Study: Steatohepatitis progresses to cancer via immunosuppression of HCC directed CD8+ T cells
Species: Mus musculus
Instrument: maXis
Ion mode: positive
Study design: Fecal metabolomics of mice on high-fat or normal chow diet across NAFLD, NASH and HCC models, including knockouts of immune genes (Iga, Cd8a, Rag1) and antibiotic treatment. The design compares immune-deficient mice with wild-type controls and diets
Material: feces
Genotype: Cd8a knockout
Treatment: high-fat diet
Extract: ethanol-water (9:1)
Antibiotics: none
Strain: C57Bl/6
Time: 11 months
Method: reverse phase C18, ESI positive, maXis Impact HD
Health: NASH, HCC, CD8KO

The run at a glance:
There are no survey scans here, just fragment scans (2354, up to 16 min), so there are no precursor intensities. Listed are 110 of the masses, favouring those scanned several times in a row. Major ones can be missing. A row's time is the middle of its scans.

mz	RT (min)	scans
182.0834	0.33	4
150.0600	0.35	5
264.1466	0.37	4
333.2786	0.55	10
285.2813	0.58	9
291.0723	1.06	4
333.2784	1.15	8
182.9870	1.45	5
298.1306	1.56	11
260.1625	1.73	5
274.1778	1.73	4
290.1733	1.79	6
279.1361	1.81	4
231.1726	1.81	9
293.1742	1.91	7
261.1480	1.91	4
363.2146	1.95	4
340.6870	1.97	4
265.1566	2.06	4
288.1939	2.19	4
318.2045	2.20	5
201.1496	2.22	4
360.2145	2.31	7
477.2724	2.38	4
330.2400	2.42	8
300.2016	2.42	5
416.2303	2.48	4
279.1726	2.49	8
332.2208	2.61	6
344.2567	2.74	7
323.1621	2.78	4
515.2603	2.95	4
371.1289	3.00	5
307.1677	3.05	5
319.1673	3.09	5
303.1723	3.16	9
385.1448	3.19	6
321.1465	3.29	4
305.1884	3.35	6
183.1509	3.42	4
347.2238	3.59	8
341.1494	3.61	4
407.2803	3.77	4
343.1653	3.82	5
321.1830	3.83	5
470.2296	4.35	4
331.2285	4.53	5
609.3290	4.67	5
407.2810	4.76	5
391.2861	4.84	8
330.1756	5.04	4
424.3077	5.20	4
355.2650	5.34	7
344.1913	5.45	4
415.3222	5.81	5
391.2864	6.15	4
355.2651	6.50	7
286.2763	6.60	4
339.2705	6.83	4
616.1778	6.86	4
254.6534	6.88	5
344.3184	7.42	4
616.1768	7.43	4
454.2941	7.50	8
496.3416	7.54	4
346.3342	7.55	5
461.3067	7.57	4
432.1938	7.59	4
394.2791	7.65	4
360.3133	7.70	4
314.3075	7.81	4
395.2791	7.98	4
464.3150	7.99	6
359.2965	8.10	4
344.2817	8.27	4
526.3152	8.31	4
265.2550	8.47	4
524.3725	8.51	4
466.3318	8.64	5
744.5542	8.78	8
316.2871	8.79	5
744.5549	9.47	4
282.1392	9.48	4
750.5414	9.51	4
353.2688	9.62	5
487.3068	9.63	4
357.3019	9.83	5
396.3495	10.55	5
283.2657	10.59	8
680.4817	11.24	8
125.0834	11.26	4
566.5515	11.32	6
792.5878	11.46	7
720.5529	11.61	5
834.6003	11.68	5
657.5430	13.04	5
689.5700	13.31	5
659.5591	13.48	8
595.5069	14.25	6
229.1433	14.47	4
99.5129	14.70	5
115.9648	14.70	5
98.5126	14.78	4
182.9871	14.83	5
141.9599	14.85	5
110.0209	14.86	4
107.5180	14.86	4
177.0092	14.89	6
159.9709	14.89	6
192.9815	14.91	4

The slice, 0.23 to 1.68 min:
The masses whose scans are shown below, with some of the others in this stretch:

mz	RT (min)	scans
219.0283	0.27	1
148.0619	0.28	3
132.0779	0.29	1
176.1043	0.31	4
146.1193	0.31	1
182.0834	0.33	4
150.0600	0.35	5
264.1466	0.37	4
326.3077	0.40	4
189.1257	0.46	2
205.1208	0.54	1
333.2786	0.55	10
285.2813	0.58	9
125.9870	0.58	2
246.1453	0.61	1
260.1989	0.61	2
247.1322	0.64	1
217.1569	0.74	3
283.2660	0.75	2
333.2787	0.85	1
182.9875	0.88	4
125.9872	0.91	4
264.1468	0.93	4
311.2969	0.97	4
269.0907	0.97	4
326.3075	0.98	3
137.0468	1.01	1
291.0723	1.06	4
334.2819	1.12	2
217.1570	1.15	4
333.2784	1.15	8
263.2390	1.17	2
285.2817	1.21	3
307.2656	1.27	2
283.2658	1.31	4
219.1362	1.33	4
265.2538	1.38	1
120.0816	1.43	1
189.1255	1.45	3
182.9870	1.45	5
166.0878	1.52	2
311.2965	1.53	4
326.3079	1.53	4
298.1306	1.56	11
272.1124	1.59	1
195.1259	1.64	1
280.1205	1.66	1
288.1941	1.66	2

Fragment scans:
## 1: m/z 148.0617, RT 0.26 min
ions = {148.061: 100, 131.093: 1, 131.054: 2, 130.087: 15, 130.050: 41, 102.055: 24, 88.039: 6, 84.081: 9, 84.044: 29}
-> Best structure, with high confidence: glutamic acid, NC(CCC(=O)O)C(=O)O (C5H9NO4, [M+H]+). Confidence 0.93. Class: Carboxylic acids and derivatives.
Possible structures for C5H9NO4 [M+H]+ (probability):
93% glutamic acid, NC(CCC(=O)O)C(=O)O
7% other
Fragment ions:
148.061 = C5H10NO4+ precursor
130.050 = C5H8NO3+ (loss of H2O)
102.055 = C4H8NO2+ (loss of CH2O2)
88.039 = C3H6NO2+ (loss of C2H4O2)
84.044 = C4H6NO+ (loss of CH2O2 + H2O)

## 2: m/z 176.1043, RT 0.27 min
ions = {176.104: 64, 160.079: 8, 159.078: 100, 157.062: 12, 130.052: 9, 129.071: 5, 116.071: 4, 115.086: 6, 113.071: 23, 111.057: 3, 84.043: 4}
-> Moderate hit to Citrulline, NC(=O)NCCCC(N)C(=O)O; C6H13N3O3 as [M+H]+. The formula is firmer than the structure. Compound class: Organic acids and derivatives / Carboxylic acids and derivatives.
Fragment ions:
176.104 = C6H14N3O3+ precursor
159.078 = C6H11N2O3+ (loss of NH3)
116.071 = C5H10NO2+ (loss of CH4N2O)
115.086 = C5H11N2O+ (loss of CH3NO2)
113.071 = C5H9N2O+ (loss of CH5NO2)

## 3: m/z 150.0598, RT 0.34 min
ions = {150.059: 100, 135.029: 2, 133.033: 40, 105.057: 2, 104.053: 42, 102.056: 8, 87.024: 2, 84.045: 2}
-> Best structure, with high confidence: Methionine, CSCCC(N)C(=O)O (C5H11NO2S, [M+H]+). Confidence 0.91. Class: Carboxylic acids and derivatives.
Possible structures for C5H11NO2S [M+H]+ (probability):
91% Methionine, CSCCC(N)C(=O)O
9% other
Fragment ions:
150.059 = C5H12NO2S+ precursor
133.033 = C5H9O2S+ (loss of NH3)
104.053 = C4H10NS+ (loss of CH2O2)
102.056 = C4H8NO2+ (loss of CH4S)
84.045 = C4H6NO+

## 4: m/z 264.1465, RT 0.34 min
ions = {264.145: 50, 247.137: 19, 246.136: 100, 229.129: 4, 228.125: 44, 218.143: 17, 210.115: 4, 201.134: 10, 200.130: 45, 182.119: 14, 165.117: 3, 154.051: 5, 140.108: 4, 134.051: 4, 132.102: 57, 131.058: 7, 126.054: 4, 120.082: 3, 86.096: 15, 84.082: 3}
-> Ion C11H22NO6+, likely [M+H]+ of C11H21NO6; structure open. Confidence 0.96. Class: Carboxylic acids and derivatives.
Possible structures for C11H21NO6 [M+H]+ (probability):
19% CC(C)CC(NCC(=O)C(O)C(O)CO)C(=O)O
11% CC(C)CC(NCC1(O)OCC(O)C1O)C(=O)O (in silico)
4% CCC(C)C(NCC(=O)C(O)C(O)CO)C(=O)O
66% other
Fragment ions:
264.145 = C11H22NO6+ precursor
246.136 = C11H20NO5+ (loss of H2O)
228.125 = C11H18NO4+ (loss of 2 H2O)
182.119 = C10H16NO2+
132.102 = C6H14NO2+ (loss of C5H8O4)
86.096 = C5H12N+ (loss of C6H10O6)

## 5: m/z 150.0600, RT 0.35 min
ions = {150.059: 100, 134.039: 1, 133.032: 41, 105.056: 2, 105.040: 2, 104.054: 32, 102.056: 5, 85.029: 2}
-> Best structure, with high confidence: Methionine, CSCCC(N)C(=O)O (C5H11NO2S, [M+H]+). Confidence 0.91. Class: Carboxylic acids and derivatives.
Possible structures for C5H11NO2S [M+H]+ (probability):
91% Methionine, CSCCC(N)C(=O)O
9% other
Fragment ions:
150.059 = C5H12NO2S+ precursor
133.032 = C5H9O2S+ (loss of NH3)
104.054 = C4H10NS+ (loss of CH2O2)
102.056 = C4H8NO2+ (loss of CH4S)

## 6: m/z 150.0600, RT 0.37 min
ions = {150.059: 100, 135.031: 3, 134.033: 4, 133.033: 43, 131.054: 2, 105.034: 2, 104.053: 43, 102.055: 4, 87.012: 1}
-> Best structure, with high confidence: Methionine, CSCCC(N)C(=O)O (C5H11NO2S, [M+H]+). Confidence 0.90. Class: Carboxylic acids and derivatives.
Possible structures for C5H11NO2S [M+H]+ (probability):
90% Methionine, CSCCC(N)C(=O)O
10% other
Fragment ions:
150.059 = C5H12NO2S+ precursor
133.033 = C5H9O2S+ (loss of NH3)
104.053 = C4H10NS+ (loss of CH2O2)
102.055 = C4H8NO2+ (loss of CH4S)

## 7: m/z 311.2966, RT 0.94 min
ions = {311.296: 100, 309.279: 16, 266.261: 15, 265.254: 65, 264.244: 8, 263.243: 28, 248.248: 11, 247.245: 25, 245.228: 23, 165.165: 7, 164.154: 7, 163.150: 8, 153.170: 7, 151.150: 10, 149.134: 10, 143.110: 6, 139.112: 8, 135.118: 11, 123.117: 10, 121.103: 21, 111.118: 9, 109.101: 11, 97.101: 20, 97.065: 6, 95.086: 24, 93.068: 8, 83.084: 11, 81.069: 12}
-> The ion is C20H39O2+. Confidence 1.00. Class: Fatty Acyls. Possibly formed in the source.
Fragment ions:
311.296 = C20H39O2+ precursor
265.254 = C18H33O+ (loss of C2H6O)
245.228 = C18H29+
165.165 = C12H21+ (loss of C8H18O2)
151.150 = C11H19+ (loss of C9H20O2)
139.112 = C9H15O+ (loss of C11H24O)
135.118 = C10H15+
123.117 = C9H15+ (loss of C11H24O2)
121.103 = C9H13+
111.118 = C8H15+
109.101 = C8H13+
97.101 = C7H13+
97.065 = C6H9O+
95.086 = C7H11+
93.068 = C7H9+
83.084 = C6H11+
81.069 = C6H9+

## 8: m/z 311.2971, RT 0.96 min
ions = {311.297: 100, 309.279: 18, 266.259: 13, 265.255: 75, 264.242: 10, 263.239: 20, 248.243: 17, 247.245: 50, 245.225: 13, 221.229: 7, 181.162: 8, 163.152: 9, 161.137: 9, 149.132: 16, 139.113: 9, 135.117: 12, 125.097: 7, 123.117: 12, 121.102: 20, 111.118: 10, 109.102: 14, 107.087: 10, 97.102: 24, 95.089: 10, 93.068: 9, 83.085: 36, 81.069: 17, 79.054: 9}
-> C20H38O2, [M+H]+: FA 18:1 ethyl ester or an isomer (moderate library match). Compound class: fatty acid ester.
Fragment ions:
311.297 = C20H39O2+ precursor
265.255 = C18H33O+ (loss of C2H6O)
247.245 = C18H31+
149.132 = C11H17+
135.117 = C10H15+
125.097 = C8H13O+ (loss of C12H26O)
123.117 = C9H15+ (loss of C11H24O2)
121.102 = C9H13+
111.118 = C8H15+
109.102 = C8H13+
107.087 = C8H11+
97.102 = C7H13+
93.068 = C7H9+
83.085 = C6H11+
81.069 = C6H9+
79.054 = C6H7+

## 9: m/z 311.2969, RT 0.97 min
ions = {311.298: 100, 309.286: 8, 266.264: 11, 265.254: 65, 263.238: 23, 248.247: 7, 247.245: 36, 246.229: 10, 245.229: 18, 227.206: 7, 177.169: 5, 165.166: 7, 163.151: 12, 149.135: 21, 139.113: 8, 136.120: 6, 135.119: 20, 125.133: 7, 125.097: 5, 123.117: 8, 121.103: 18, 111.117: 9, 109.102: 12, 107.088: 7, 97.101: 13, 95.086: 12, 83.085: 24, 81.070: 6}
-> The ion is C20H39O2+. Confidence 1.00. Class: Fatty Acyls. Possibly formed in the source.
Fragment ions:
311.298 = C20H39O2+ precursor
265.254 = C18H33O+ (loss of C2H6O)
263.238 = C18H31O+
165.166 = C12H21+ (loss of C8H18O2)
139.113 = C9H15O+ (loss of C11H24O)
125.133 = C9H17+ (loss of C11H22O2)
125.097 = C8H13O+ (loss of C12H26O)
123.117 = C9H15+ (loss of C11H24O2)
121.103 = C9H13+
111.117 = C8H15+
109.102 = C8H13+
97.101 = C7H13+
95.086 = C7H11+
83.085 = C6H11+
81.070 = C6H9+

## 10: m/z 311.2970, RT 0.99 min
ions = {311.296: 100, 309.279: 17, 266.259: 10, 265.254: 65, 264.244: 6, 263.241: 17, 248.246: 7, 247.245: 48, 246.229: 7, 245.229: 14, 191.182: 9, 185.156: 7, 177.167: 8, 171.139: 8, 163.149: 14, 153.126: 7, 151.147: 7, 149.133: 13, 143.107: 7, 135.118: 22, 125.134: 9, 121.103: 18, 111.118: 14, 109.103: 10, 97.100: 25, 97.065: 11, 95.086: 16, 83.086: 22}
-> The ion is C20H39O2+. Confidence 1.00. Class: Fatty Acyls. Possibly formed in the source.
Fragment ions:
311.296 = C20H39O2+ precursor
265.254 = C18H33O+ (loss of C2H6O)
185.156 = C11H21O2+ (loss of C9H18)
171.139 = C10H19O2+ (loss of C10H20)
163.149 = C12H19+
153.126 = C10H17O+ (loss of C10H22O)
151.147 = C11H19+ (loss of C9H20O2)
149.133 = C11H17+
143.107 = C8H15O2+ (loss of C12H24)
135.118 = C10H15+
125.134 = C9H17+ (loss of C11H22O2)
111.118 = C8H15+
97.100 = C7H13+
97.065 = C6H9O+
95.086 = C7H11+
83.086 = C6H11+

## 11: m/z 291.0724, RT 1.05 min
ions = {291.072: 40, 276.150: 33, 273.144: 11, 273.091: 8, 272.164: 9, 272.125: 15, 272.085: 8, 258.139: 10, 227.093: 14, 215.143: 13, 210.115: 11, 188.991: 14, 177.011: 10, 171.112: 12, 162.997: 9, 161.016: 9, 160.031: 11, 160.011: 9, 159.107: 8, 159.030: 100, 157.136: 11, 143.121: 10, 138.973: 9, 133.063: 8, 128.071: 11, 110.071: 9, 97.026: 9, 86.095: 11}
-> The ion is C10H12N4NaO5+. This ion alone may not settle the call.

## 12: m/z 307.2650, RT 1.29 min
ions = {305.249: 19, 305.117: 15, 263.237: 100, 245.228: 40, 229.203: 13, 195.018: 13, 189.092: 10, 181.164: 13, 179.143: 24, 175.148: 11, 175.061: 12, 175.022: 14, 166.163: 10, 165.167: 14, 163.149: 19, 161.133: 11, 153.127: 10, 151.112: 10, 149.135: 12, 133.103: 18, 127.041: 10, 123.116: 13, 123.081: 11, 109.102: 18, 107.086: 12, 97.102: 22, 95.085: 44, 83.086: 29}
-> The ion is C20H35O2+. Confidence 0.99. Class: Fatty Acyls.
Fragment ions:
263.237 = C18H31O+ (loss of C2H4O)
245.228 = C18H29+ (loss of C2H6O2)
179.143 = C12H19O+ (loss of C8H16O)
175.148 = C13H19+ (loss of C7H16O2)
163.149 = C12H19+ (loss of C8H16O2)
161.133 = C12H17+ (loss of C8H18O2)
153.127 = C10H17O+ (loss of C10H18O)
151.112 = C10H15O+ (loss of C10H20O)
133.103 = C10H13+ (loss of C10H22O2)
123.116 = C9H15+ (loss of C11H20O2)
123.081 = C8H11O+ (loss of C12H24O)
109.102 = C8H13+ (loss of C12H22O2)
107.086 = C8H11+
97.102 = C7H13+
95.085 = C7H11+
83.086 = C6H11+

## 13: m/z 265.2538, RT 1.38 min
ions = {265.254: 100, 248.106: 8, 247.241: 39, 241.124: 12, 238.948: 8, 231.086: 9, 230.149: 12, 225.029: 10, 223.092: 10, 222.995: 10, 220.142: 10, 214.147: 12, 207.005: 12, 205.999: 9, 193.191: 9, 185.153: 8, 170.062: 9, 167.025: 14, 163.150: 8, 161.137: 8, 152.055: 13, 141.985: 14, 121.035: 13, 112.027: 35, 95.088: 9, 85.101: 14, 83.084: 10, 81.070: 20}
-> By mass alone: 85.101 C6H13+, 83.084 C6H11+.

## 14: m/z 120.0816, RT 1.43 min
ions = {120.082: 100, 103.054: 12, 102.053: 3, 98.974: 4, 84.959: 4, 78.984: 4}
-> Ion formula probably C8H10N+.

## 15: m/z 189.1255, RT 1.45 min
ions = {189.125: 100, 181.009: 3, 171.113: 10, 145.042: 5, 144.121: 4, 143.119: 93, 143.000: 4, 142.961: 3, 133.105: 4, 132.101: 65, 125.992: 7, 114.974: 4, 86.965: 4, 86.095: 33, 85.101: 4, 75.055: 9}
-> Ion C8H17N2O3+, likely [M+H]+ of C8H16N2O3; structure open. Confidence 0.99. Class: Carboxylic acids and derivatives.
Possible structures for C8H16N2O3 [M+H]+ (probability):
17% Gly-Ile, CCC(C)C(NC(=O)CN)C(=O)O
83% other
Fragment ions:
189.125 = C8H17N2O3+ precursor
171.113 = C8H15N2O2+ (loss of H2O)
143.119 = C7H15N2O+ (loss of CH2O2)
132.101 = C6H14NO2+ (loss of C2H3NO)
86.095 = C5H12N+ (loss of C3H5NO3)
85.101 = C6H13+ (loss of C2H4N2O3)
75.055 = C2H7N2O+ (loss of C6H10O2)

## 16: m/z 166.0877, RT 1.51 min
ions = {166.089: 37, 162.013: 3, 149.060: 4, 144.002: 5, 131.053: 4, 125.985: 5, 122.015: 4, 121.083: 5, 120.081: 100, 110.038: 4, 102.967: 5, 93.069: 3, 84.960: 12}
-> Best structure, with high confidence: Phenylalanine, NC(Cc1ccccc1)C(=O)O (C9H11NO2, [M+H]+). Confidence 0.92. Class: Carboxylic acids and derivatives. A better scan would help confirm this.
Possible structures for C9H11NO2 [M+H]+ (probability):
92% Phenylalanine, NC(Cc1ccccc1)C(=O)O
8% other
Fragment ions:
149.060 = C9H9O2+ (loss of NH3)
120.081 = C8H10N+ phenylalanine immonium

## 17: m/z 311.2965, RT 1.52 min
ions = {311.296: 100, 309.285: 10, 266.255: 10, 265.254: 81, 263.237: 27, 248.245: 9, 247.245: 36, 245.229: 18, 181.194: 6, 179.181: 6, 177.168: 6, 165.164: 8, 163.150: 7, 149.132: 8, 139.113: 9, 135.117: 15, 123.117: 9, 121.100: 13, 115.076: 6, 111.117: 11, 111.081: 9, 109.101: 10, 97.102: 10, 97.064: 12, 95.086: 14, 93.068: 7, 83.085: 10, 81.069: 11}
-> Ion C20H39O2+, likely [M+H]+ of C20H38O2; structure open. Confidence 0.94.
Fragment ions:
311.296 = C20H39O2+ precursor
265.254 = C18H33O+ (loss of C2H6O)
263.237 = C18H31O+
245.229 = C18H29+
181.194 = C13H25+ (loss of C7H14O2)
179.181 = C13H23+ (loss of C7H16O2)
165.164 = C12H21+ (loss of C8H18O2)
149.132 = C11H17+
139.113 = C9H15O+ (loss of C11H24O)
135.117 = C10H15+
123.117 = C9H15+ (loss of C11H24O2)
121.100 = C9H13+
115.076 = C6H11O2+ (loss of C14H28)
111.117 = C8H15+
111.081 = C7H11O+
109.101 = C8H13+
97.102 = C7H13+
97.064 = C6H9O+
95.086 = C7H11+
93.068 = C7H9+
83.085 = C6H11+
81.069 = C6H9+

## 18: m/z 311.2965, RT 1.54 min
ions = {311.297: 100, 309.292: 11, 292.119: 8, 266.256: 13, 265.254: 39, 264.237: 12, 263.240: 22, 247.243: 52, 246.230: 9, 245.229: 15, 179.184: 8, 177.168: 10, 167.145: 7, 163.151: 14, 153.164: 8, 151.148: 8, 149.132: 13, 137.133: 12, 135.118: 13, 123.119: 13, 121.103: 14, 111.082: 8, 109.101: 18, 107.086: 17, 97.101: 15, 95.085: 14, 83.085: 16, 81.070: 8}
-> Lipid FA 18:1 ethyl ester (C20H38O2, [M+H]+); chains and positions are not fixed. Confidence 0.93.
Fragment ions:
265.254 = C18H33O+ (loss of C2H6O)
247.243 = C18H31+
167.145 = C11H19O+ (loss of C9H20O)
153.164 = C11H21+ (loss of C9H18O2)
151.148 = C11H19+ (loss of C9H20O2)
149.132 = C11H17+
137.133 = C10H17+ (loss of C10H22O2)
135.118 = C10H15+
121.103 = C9H13+
111.082 = C7H11O+
109.101 = C8H13+
107.086 = C8H11+
97.101 = C7H13+
95.085 = C7H11+
83.085 = C6H11+
81.070 = C6H9+

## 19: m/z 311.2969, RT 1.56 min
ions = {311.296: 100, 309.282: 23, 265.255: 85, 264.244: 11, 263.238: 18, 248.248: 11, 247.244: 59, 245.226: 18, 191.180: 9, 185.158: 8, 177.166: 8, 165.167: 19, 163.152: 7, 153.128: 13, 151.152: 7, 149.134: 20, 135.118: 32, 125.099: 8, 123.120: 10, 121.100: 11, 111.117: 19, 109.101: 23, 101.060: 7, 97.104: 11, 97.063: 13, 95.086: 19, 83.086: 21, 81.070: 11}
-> C20H38O2, [M+H]+: FA 18:1 ethyl ester or an isomer (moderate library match). (fatty acid ester).
Fragment ions:
311.296 = C20H39O2+ precursor
265.255 = C18H33O+ (loss of C2H6O)
247.244 = C18H31+
153.128 = C10H17O+ (loss of C10H22O)
149.134 = C11H17+
135.118 = C10H15+
121.100 = C9H13+
111.117 = C8H15+
109.101 = C8H13+
101.060 = C5H9O2+
95.086 = C7H11+
83.086 = C6H11+
81.070 = C6H9+

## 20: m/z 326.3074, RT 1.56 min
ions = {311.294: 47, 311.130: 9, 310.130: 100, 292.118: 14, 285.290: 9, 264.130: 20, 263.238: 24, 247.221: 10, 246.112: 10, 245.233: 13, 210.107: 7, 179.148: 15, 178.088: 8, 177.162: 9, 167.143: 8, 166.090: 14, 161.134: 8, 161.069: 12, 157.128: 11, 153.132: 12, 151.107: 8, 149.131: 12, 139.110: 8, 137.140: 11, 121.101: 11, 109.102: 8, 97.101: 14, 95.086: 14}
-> Ion formula probably C20H40NO2+. Much of the strong signal is not assigned to this ion.

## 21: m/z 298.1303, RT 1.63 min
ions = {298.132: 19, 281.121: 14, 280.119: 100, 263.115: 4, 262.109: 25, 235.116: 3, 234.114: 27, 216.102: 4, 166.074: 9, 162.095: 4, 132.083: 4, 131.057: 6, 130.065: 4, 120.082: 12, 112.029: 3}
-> Ion C14H20NO6+, likely [M+H]+ of C14H19NO6; structure open. Confidence 0.93. Class: Carboxylic acids and derivatives.
Possible structures for C14H19NO6 [M+H]+ (probability):
24% O=C(O)C(Cc1ccccc1)NCC1(O)OCC(O)C1O
19% O=C(O)C(Cc1ccccc1)NCC(=O)C(O)C(O)CO
57% other
Fragment ions:
298.132 = C14H20NO6+ precursor
280.119 = C14H18NO5+ (loss of H2O)
262.109 = C14H16NO4+ (loss of 2 H2O)
234.114 = C13H16NO3+ (loss of CH2O2 + H2O)
216.102 = C13H14NO2+
130.065 = C9H8N+ (loss of C5H12O6)
120.082 = C8H10N+ (loss of C6H10O6)

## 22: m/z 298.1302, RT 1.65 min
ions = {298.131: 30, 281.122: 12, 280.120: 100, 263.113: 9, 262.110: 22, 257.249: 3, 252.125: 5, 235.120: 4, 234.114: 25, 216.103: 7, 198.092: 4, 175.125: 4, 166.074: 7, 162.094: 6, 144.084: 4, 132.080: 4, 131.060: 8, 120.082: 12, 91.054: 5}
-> Ion C14H20NO6+, likely [M+H]+ of C14H19NO6; structure open. Confidence 0.92. Class: Carboxylic acids and derivatives.
Possible structures for C14H19NO6 [M+H]+ (probability):
24% O=C(O)C(Cc1ccccc1)NCC1(O)OCC(O)C1O
19% O=C(O)C(Cc1ccccc1)NCC(=O)C(O)C(O)CO
57% other
Fragment ions:
298.131 = C14H20NO6+ precursor
280.120 = C14H18NO5+ (loss of H2O)
262.110 = C14H16NO4+ (loss of 2 H2O)
252.125 = C13H18NO4+ (loss of CH2O2)
234.114 = C13H16NO3+ (loss of CH2O2 + H2O)
216.103 = C13H14NO2+
198.092 = C13H12NO+
120.082 = C8H10N+ (loss of C6H10O6)
91.054 = C7H7+

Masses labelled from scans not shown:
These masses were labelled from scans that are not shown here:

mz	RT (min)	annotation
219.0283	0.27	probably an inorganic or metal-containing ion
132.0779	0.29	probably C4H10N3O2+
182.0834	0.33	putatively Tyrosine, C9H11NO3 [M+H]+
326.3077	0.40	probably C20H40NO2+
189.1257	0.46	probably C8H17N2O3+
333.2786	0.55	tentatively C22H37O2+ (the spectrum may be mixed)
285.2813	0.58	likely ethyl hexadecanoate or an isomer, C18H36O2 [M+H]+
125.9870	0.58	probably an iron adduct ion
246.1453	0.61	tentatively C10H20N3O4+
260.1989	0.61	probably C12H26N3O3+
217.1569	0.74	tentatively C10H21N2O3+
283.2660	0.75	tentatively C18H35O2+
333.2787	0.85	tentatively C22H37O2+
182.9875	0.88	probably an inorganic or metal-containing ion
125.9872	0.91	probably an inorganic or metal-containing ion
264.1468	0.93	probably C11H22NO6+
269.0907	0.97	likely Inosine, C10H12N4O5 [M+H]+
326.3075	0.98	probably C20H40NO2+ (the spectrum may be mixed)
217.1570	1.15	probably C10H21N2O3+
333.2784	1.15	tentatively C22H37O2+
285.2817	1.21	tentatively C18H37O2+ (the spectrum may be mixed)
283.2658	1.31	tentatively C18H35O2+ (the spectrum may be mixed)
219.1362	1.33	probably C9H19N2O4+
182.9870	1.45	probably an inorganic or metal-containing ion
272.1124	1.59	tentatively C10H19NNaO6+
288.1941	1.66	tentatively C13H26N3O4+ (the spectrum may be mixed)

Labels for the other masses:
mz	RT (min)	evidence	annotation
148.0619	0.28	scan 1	glutamic acid, C5H9NO4 [M+H]+
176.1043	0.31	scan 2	tentatively Citrulline or an isomer, C6H13N3O3 [M+H]+
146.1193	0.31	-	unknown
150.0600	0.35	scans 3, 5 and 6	Methionine, C5H11NO2S [M+H]+
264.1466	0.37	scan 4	probably C11H21NO6 [M+H]+
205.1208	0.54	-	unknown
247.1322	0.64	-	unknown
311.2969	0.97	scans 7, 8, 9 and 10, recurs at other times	tentatively FA 18:1 ethyl ester or an isomer, C20H38O2 [M+H]+ (perhaps background, or a peak's tail)
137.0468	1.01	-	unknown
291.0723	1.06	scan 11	probably C10H12N4NaO5+
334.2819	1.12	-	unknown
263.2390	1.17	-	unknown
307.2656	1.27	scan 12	C20H35O2+
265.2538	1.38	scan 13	unknown
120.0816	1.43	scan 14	tentatively C8H10N+
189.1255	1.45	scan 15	probably C8H16N2O3 [M+H]+
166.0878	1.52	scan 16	likely Phenylalanine, C9H11NO2 [M+H]+
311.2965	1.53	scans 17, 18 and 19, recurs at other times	FA 18:1 ethyl ester, C20H38O2 [M+H]+ (perhaps background, or a peak's tail)
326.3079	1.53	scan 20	tentatively C20H40NO2+ (the spectrum may be mixed)
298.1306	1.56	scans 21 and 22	probably C14H19NO6 [M+H]+
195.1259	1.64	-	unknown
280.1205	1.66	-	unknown